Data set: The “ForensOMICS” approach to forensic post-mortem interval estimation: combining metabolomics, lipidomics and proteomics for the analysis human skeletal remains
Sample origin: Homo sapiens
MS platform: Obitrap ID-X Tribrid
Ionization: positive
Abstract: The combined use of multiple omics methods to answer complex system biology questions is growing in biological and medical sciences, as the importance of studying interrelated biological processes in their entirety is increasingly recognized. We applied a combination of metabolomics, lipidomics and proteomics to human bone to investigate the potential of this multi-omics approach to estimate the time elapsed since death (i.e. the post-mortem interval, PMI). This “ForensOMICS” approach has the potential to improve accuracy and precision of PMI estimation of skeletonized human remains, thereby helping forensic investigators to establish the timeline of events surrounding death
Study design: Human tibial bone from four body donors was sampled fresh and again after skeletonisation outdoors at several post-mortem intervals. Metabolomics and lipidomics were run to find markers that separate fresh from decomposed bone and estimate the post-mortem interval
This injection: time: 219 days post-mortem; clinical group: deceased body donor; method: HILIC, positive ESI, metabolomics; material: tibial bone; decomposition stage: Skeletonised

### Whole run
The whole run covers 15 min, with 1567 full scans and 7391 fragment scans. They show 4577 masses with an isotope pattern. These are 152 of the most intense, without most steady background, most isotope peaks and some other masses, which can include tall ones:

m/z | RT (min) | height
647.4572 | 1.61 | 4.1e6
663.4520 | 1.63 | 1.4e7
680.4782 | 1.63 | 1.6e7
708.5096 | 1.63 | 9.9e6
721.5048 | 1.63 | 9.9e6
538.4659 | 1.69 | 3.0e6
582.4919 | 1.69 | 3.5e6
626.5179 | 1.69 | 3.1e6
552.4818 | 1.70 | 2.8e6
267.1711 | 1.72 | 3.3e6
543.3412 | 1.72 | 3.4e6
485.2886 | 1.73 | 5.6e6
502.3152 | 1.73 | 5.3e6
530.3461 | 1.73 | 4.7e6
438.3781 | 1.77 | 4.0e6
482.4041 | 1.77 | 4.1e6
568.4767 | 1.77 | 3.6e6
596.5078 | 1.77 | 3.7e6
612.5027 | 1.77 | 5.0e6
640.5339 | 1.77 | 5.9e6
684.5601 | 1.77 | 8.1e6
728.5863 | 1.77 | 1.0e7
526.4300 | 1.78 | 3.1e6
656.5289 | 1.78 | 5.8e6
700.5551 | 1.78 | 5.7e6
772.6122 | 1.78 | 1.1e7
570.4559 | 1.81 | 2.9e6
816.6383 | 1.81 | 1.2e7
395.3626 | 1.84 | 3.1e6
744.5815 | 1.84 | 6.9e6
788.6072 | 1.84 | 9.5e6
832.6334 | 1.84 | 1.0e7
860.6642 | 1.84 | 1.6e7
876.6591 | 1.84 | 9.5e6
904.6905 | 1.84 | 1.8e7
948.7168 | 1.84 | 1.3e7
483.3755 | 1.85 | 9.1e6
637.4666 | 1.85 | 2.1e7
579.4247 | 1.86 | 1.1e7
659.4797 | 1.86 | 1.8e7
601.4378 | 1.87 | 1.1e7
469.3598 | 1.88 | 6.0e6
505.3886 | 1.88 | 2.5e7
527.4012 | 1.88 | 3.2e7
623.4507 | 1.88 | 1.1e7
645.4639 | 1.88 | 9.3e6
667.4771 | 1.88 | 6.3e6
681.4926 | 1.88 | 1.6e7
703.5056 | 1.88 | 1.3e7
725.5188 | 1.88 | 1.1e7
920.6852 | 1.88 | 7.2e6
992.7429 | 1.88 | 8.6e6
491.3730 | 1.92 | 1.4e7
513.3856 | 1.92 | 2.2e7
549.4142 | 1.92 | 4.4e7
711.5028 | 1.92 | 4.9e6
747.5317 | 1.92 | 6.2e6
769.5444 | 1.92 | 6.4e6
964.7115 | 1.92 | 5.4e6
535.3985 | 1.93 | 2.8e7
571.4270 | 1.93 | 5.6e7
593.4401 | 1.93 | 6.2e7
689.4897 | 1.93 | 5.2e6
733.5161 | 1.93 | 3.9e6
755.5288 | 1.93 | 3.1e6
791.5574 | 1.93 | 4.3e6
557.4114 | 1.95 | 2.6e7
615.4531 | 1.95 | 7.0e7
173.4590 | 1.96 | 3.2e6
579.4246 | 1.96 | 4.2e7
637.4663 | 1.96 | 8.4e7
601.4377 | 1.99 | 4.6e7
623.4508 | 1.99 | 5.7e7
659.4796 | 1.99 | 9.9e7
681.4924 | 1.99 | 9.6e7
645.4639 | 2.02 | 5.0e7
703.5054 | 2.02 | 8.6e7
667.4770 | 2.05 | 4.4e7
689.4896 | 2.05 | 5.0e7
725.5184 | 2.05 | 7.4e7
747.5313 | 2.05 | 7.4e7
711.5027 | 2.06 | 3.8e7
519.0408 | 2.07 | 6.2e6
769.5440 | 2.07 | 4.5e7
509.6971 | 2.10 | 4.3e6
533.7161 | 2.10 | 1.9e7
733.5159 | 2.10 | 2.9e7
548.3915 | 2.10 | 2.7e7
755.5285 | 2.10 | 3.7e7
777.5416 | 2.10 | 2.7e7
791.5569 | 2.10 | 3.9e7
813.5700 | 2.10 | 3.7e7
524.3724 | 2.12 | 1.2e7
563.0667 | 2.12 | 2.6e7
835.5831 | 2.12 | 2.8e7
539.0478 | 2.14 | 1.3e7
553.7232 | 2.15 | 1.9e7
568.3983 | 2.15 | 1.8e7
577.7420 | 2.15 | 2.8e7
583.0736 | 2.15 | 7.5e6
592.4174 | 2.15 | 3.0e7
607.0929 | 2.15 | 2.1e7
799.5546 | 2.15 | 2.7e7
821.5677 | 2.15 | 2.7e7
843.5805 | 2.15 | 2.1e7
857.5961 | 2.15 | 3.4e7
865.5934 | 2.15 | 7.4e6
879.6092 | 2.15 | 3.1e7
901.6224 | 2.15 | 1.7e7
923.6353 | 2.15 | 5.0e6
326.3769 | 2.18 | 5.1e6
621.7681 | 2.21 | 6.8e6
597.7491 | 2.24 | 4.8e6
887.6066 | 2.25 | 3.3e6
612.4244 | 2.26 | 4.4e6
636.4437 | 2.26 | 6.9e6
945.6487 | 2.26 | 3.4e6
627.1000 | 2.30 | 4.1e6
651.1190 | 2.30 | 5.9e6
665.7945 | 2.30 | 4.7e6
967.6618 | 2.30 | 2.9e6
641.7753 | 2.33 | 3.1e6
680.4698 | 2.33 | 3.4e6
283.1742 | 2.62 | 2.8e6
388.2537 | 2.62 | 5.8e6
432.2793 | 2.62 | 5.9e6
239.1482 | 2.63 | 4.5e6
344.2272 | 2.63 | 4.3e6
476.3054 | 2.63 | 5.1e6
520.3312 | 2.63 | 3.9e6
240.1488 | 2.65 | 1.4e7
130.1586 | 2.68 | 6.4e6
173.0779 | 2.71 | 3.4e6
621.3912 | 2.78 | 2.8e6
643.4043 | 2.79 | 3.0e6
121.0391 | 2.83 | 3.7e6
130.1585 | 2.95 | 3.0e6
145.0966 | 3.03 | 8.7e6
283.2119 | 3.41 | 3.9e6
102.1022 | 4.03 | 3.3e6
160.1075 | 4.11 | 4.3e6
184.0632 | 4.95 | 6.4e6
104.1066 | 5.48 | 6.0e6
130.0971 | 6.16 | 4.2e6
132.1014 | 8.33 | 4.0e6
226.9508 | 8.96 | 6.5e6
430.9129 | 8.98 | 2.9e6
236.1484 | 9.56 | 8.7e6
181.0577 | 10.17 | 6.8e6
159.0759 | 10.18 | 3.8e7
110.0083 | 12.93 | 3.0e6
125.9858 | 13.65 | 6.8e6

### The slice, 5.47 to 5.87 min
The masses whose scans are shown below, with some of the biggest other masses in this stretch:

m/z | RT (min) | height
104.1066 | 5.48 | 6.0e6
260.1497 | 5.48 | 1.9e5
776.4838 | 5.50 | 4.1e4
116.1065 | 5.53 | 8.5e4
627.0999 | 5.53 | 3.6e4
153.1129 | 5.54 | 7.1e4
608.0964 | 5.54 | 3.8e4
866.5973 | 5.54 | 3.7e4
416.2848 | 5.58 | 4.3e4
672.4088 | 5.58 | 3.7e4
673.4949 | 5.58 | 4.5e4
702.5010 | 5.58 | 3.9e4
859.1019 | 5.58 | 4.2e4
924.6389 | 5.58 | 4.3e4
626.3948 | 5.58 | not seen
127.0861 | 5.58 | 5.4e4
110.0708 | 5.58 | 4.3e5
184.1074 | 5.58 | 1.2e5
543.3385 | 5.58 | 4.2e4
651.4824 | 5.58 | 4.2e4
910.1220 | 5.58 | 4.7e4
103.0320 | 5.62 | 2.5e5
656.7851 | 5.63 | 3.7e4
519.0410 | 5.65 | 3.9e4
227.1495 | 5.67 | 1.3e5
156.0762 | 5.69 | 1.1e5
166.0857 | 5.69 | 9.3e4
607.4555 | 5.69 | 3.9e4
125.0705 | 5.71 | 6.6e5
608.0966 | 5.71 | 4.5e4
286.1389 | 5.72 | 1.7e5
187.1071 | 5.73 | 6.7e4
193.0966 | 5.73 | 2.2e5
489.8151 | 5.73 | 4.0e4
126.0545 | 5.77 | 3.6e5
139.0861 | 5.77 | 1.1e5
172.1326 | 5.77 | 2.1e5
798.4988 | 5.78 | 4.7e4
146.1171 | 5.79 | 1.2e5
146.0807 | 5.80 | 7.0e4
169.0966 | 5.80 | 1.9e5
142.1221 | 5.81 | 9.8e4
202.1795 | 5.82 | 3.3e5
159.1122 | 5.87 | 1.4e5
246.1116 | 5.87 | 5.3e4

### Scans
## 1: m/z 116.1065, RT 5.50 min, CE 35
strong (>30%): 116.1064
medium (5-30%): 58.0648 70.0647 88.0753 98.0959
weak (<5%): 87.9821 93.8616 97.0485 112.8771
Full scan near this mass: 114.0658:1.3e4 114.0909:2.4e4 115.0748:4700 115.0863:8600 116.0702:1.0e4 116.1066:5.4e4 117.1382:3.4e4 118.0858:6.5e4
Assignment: Composition C6H14NO+; not identified further. Estimated probability 0.99.
Peaks: 58.0648: C3H8N+ loss of C3H6O; 70.0647: C4H8N+ loss of C2H6O; 88.0753: C4H10NO+ loss of C2H4; 98.0959: C6H12N+ loss of H2O; 116.1064: C6H14NO+ (precursor)

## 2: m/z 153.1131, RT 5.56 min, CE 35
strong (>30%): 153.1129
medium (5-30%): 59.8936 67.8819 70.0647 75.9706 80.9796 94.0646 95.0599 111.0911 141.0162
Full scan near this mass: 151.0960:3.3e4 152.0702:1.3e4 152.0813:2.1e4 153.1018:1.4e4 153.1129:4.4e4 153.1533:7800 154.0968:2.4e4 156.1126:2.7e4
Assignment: Composition C7H13N4+; not identified further. Estimated probability 0.95.
Peaks: 70.0647: C4H8N+ loss of C3H5N3; 94.0646: C6H8N+ loss of CH5N3; 95.0599: C5H7N2+ loss of C2H6N2; 111.0911: C6H11N2+ loss of CH2N2; 153.1129: C7H13N4+ (precursor)
Chance of each structure for C7H12N4 [M+H]+: 5,8-dimethyl-6,7-dihydro-1,2,4-triazocin-3-amine, CC1=NN=C(N)N=C(C)CC1 (0.28); 4,5-dimethyl-1H-pyridazine-2-carboximidamide, CC1=CNN(C(=N)N)C=C1C (0.17); 4-N,4-N,6-trimethylpyrimidine-2,4-diamine, Cc1cc(N(C)C)nc(N)n1 (0.06); not listed (0.49)

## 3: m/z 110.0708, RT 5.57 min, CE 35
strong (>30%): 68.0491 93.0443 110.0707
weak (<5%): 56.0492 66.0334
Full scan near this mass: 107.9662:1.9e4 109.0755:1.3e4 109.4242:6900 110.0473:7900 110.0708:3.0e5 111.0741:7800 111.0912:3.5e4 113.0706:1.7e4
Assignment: C5H8N3+; most likely C5H7N3 as [M+H]+. No structure assigned. Estimated probability 0.99.
Peaks: 68.0491: C4H6N+ loss of CH2N2; 93.0443: C5H5N2+ loss of NH3; 110.0707: C5H8N3+ (precursor)
Chance of each structure for C5H7N3 [M+H]+: Brunfelsamidine (Pyrrole-3-carboxamidine), NC(N)=C1C=CN=C1 (0.15); 5-imino-4-methylpyrrol-2-amine, CC1=CC(N)=NC1=N (0.04); pyrrole-1-carboximidamide, N=C(N)n1cccc1 (0.03); not listed (0.78)

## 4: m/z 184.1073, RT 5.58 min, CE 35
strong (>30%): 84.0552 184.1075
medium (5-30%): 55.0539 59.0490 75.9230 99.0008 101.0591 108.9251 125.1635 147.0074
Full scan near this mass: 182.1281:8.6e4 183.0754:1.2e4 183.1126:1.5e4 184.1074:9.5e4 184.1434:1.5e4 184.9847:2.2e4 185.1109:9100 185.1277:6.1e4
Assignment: Composition C8H14N3O2+; not identified further. Estimated probability 1.00.
Peaks: 55.0539: C4H7+ loss of C4H7N3O2; 59.0490: C3H7O+ loss of C5H7N3O; 84.0552: C3H6N3+ loss of C5H8O2; 101.0591: C5H9O2+ loss of C3H5N3; 184.1075: C8H14N3O2+ (precursor)

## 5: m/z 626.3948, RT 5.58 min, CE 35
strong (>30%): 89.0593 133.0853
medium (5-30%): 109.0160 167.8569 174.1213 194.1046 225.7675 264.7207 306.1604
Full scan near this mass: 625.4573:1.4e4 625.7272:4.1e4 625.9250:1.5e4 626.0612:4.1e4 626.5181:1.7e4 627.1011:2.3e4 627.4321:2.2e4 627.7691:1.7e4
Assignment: Not annotated.

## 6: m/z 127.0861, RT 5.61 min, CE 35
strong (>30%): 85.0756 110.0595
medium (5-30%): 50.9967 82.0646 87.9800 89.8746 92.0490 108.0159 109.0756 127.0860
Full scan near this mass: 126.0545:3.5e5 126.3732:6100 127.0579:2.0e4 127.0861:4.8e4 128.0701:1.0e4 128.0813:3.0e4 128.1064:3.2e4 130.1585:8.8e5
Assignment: C6H11N2O+; most likely C6H10N2O as [M+H]+. No structure assigned. Estimated probability 0.83.
Peaks: 82.0646: C5H8N+ loss of CH3NO; 85.0756: C4H9N2+ loss of C2H2O; 92.0490: C6H6N+ loss of H2O + NH3; 109.0756: C6H9N2+ loss of H2O; 110.0595: C6H8NO+ loss of NH3; 127.0860: C6H11N2O+ (precursor)

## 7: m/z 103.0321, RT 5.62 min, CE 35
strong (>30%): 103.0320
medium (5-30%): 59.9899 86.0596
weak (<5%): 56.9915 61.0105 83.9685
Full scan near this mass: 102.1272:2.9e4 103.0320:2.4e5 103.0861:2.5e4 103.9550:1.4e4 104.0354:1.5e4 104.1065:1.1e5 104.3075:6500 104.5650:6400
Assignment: Best ion formula, uncertain: C3H7N2S+. Estimated probability 0.72.
Peaks: 59.9899: CH2NS+ loss of C2H5N; 61.0105: C2H5S+ loss of CH2N2; 103.0320: C3H7N2S+ (precursor)
Chance of each structure for C3H6N2S [M+H]+: 2-Imidazolidinethione, S=C1NCCN1 (0.15); 2-Amino-2-thiazoline, NC1=NCCS1 (0.10); ethenylthiourea, C=CNC(N)=S (0.03); not listed (0.72)

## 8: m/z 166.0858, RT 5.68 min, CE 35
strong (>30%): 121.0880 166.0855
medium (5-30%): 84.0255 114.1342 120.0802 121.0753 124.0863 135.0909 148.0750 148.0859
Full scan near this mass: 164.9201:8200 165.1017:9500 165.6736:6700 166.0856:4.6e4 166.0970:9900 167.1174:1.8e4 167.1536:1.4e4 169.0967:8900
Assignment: C9H12NO2+; most likely C9H11NO2 as [M+H]+. No structure assigned. Estimated probability 0.86. Likely class: Pyridines and derivatives.
Peaks: 120.0802: C8H10N+ loss of CH2O2; 121.0880: C8H11N+•; 148.0750: C9H10NO+ loss of H2O; 166.0855: C9H12NO2+ (precursor)
Chance of each structure for C9H11NO2 [M+H]+: Gentiatibetine, Cc1nccc2c1C(O)OCC2 (0.07); 2-(4-ethyl-3-pyridinyl)acetic acid, CCc1ccncc1CC(=O)O (in silico) (0.05); C=NC1=CC(=CCC(=O)O)CC1 (in silico) (0.03); not listed (0.85)

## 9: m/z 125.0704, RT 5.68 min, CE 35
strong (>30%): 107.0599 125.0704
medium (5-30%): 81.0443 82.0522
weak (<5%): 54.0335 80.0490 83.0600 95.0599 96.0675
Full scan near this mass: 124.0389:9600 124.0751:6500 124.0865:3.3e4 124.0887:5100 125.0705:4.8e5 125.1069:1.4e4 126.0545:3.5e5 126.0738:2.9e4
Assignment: C6H9N2O+; most likely C6H8N2O as [M+H]+. No structure assigned. Estimated probability 0.96.
Peaks: 81.0443: C4H5N2+ loss of C2H4O; 95.0599: C5H7N2+ loss of CH2O; 107.0599: C6H7N2+ loss of H2O; 125.0704: C6H9N2O+ (precursor)
Chance of each structure for C6H8N2O [M+H]+: 6,7-dihydro-5H-pyrrolo[1,2-a]imidazol-6-ol, OC1Cc2nccn2C1 (0.27); 3-(1H-imidazol-5-yl)prop-1-en-1-ol, OC=CCc1cnc[nH]1 (0.08); not listed (0.65)

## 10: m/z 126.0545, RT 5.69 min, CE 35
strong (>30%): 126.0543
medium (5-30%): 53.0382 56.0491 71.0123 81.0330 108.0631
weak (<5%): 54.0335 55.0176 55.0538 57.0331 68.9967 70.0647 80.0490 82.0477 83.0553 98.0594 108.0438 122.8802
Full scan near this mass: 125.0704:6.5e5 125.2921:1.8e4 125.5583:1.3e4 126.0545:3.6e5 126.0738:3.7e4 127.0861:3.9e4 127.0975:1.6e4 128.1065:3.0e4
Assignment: C6H8NO2+; most likely C6H7NO2 as [M+H]+. No structure assigned. Estimated probability 0.97.
Peaks: 53.0382: C4H5+ loss of C2H3NO2; 54.0335: C3H4N+ loss of C3H4O2; 55.0176: C3H3O+ loss of C3H5NO; 55.0538: C4H7+ loss of C2HNO2; 56.0491: C3H6N+ loss of C3H2O2; 57.0331: C3H5O+ loss of C3H3NO; 68.9967: C3HO2+ loss of C3H7N; 70.0647: C4H8N+ loss of C2O2; 71.0123: C3H3O2+ loss of C3H5N; 80.0490: C5H6N+ loss of CH2O2; 81.0330: C5H5O+ loss of CH3NO; 98.0594: C5H8NO+ loss of CO; 108.0438: C6H6NO+ loss of H2O; 126.0543: C6H8NO2+ (precursor)
Chance of each structure for C6H7NO2 [M+H]+: 2-methyl-4H-1,4-oxazepin-5-one, CC1=CNC(=O)C=CO1 (0.06); Cc1occc(=O)c1N (in silico) (0.04); Cc1c(N)occc1=O (in silico) (0.03); not listed (0.87)

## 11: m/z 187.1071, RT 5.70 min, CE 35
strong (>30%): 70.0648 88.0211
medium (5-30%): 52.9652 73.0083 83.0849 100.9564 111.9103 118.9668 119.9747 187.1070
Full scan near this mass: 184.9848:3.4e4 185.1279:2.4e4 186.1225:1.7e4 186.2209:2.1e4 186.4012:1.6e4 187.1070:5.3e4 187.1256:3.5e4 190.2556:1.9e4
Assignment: Composition C8H15N2O3+; not identified further. May be an in-source fragment. Estimated probability 0.96.
Peaks: 70.0648: C4H8N+ loss of C4H7NO3; 83.0849: C6H11+ loss of C2H4N2O3; 187.1070: C8H15N2O3+ (precursor)

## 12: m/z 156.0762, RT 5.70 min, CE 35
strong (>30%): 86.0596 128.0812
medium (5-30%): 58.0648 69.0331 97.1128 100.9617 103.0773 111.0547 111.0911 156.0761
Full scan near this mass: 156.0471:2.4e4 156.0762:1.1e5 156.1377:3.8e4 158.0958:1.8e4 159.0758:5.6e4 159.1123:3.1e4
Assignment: Composition C6H10N3O2+; not identified further. Estimated probability 1.00.
Peaks: 58.0648: C3H8N+ loss of C3H2N2O2; 69.0331: C4H5O+ loss of C2H5N3O; 86.0596: C4H8NO+ loss of C2H2N2O; 111.0547: C5H7N2O+ loss of CH3NO; 128.0812: C5H10N3O+ loss of CO; 156.0761: C6H10N3O2+ (precursor)

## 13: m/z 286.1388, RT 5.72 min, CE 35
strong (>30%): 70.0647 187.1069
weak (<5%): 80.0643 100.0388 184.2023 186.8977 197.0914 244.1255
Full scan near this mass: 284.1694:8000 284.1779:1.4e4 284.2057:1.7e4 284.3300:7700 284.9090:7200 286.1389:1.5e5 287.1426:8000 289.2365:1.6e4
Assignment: Composition C12H20N3O5+; not identified further. Estimated probability 0.99.
Peaks: 70.0647: C4H8N+; 187.1069: C8H15N2O3+ loss of C4H5NO2

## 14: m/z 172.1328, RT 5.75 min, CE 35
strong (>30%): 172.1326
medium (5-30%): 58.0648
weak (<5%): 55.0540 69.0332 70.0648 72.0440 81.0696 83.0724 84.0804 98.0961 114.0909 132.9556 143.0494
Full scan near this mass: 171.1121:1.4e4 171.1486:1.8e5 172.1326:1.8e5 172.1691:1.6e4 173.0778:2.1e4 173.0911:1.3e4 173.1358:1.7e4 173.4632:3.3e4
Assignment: Composition C9H18NO2+; not identified further. Estimated probability 0.99.
Peaks: 55.0540: C4H7+ loss of C5H11NO2; 58.0648: C3H8N+ loss of C6H10O2; 69.0332: C4H5O+ loss of C5H13NO; 70.0648: C4H8N+ loss of C5H10O2; 72.0440: C3H6NO+ loss of C6H12O; 81.0696: C6H9+ loss of C3H9NO2; 84.0804: C5H10N+ loss of C4H8O2; 98.0961: C6H12N+ loss of C3H6O2; 114.0909: C6H12NO+ loss of C3H6O; 172.1326: C9H18NO2+ (precursor)

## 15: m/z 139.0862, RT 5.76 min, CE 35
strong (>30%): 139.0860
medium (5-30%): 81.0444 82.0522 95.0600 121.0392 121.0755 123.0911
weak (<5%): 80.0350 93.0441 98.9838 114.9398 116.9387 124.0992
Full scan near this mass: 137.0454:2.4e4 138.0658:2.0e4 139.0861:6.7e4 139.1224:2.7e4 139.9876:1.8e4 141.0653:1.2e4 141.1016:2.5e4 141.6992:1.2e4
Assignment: C7H11N2O+; most likely C7H10N2O as [M+H]+. No structure assigned. Estimated probability 0.92.
Peaks: 81.0444: C4H5N2+ loss of C3H6O; 93.0441: C5H5N2+ loss of C2H6O; 95.0600: C5H7N2+ loss of C2H4O; 121.0755: C7H9N2+ loss of H2O; 139.0860: C7H11N2O+ (precursor)

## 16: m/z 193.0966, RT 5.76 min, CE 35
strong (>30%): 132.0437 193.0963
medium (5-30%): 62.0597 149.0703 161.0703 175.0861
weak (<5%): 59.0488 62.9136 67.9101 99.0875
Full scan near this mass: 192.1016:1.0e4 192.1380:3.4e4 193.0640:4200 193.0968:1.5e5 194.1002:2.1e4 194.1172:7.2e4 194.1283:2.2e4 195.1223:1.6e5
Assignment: Composition C10H13N2O2+; not identified further. Estimated probability 0.99.
Peaks: 59.0488: C3H7O+ loss of C7H6N2O; 62.0597: C2H8NO+ loss of C8H5NO; 132.0437: C8H6NO+ loss of C2H7NO; 149.0703: C8H9N2O+ loss of C2H4O; 161.0703: C9H9N2O+ loss of CH4O; 175.0861: C10H11N2O+ loss of H2O; 193.0963: C10H13N2O2+ (precursor)

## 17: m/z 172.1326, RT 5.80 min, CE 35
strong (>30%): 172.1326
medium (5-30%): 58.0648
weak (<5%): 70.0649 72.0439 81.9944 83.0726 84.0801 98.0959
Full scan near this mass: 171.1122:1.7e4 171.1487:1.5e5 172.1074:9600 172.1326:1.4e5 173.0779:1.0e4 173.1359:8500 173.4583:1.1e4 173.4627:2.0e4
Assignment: Composition C9H18NO2+; not identified further. Estimated probability 0.99.
Peaks: 58.0648: C3H8N+ loss of C6H10O2; 70.0649: C4H8N+ loss of C5H10O2; 72.0439: C3H6NO+ loss of C6H12O; 84.0801: C5H10N+ loss of C4H8O2; 98.0959: C6H12N+ loss of C3H6O2; 172.1326: C9H18NO2+ (precursor)

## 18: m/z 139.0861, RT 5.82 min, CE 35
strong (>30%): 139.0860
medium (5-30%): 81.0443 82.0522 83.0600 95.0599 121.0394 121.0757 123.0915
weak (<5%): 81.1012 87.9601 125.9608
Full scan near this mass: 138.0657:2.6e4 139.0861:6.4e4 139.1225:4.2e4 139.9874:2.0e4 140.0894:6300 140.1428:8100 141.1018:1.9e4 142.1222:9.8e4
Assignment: C7H11N2O+; most likely C7H10N2O as [M+H]+. No structure assigned. Estimated probability 0.92.
Peaks: 81.0443: C4H5N2+ loss of C3H6O; 83.0600: C4H7N2+ loss of C3H4O; 95.0599: C5H7N2+ loss of C2H4O; 121.0757: C7H9N2+ loss of H2O; 139.0860: C7H11N2O+ (precursor)

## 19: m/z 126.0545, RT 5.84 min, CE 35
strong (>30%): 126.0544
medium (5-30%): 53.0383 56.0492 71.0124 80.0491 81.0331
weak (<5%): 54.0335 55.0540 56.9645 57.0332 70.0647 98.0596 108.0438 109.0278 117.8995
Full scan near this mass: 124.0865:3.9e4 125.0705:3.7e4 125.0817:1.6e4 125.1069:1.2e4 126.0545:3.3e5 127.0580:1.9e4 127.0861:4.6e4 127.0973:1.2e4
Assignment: C6H8NO2+; most likely C6H7NO2 as [M+H]+. No structure assigned. Estimated probability 0.99.
Peaks: 53.0383: C4H5+ loss of C2H3NO2; 54.0335: C3H4N+ loss of C3H4O2; 55.0540: C4H7+ loss of C2HNO2; 56.0492: C3H6N+ loss of C3H2O2; 57.0332: C3H5O+ loss of C3H3NO; 70.0647: C4H8N+ loss of C2O2; 71.0124: C3H3O2+ loss of C3H5N; 80.0491: C5H6N+ loss of CH2O2; 81.0331: C5H5O+ loss of CH3NO; 98.0596: C5H8NO+ loss of CO; 108.0438: C6H6NO+ loss of H2O; 109.0278: C6H5O2+ loss of NH3; 126.0544: C6H8NO2+ (precursor)
Chance of each structure for C6H7NO2 [M+H]+: 2-methyl-4H-1,4-oxazepin-5-one, CC1=CNC(=O)C=CO1 (0.06); Cc1occc(=O)c1N (in silico) (0.04); Cc1c(N)occc1=O (in silico) (0.03); not listed (0.87)

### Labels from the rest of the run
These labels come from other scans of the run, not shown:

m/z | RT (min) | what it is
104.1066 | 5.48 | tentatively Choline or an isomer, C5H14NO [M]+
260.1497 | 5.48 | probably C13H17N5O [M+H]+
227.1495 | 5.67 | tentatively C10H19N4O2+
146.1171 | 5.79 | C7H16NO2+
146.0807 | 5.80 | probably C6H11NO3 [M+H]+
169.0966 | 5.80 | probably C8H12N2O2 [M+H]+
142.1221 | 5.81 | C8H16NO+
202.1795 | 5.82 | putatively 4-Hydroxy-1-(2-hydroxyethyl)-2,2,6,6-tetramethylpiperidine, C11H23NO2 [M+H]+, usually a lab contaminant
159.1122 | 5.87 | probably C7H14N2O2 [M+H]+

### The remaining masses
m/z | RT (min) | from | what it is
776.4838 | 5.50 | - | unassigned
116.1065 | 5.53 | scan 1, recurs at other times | C6H14NO+ (perhaps background, or a peak's tail)
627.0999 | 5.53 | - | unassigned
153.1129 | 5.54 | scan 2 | C7H13N4+
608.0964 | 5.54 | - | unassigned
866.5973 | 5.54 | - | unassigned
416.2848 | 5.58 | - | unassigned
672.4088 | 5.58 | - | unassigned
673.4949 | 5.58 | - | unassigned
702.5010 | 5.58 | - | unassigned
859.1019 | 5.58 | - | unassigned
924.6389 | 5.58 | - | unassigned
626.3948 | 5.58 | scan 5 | unassigned
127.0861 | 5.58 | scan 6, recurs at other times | probably C6H10N2O [M+H]+ (perhaps background, or a peak's tail)
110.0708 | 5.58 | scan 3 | probably C5H7N3 [M+H]+
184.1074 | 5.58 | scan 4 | C8H14N3O2+
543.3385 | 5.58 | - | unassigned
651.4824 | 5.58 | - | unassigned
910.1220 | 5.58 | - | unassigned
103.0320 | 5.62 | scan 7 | tentatively C3H7N2S+
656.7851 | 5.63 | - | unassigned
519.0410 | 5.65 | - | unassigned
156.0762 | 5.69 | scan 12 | C6H10N3O2+
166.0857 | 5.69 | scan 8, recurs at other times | probably C9H11NO2 [M+H]+ (perhaps background, or a peak's tail)
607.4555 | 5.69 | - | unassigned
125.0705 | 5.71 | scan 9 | probably C6H8N2O [M+H]+
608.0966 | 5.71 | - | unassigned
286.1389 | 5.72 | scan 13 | C12H20N3O5+
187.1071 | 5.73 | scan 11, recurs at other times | probably C8H15N2O3+ (perhaps background, or a peak's tail)
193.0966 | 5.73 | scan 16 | C10H13N2O2+
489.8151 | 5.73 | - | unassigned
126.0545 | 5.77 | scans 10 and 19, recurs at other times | probably C6H7NO2 [M+H]+ (perhaps background, or a peak's tail)
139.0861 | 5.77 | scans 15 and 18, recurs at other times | probably C7H10N2O [M+H]+ (perhaps background, or a peak's tail)
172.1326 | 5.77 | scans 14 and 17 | C9H18NO2+
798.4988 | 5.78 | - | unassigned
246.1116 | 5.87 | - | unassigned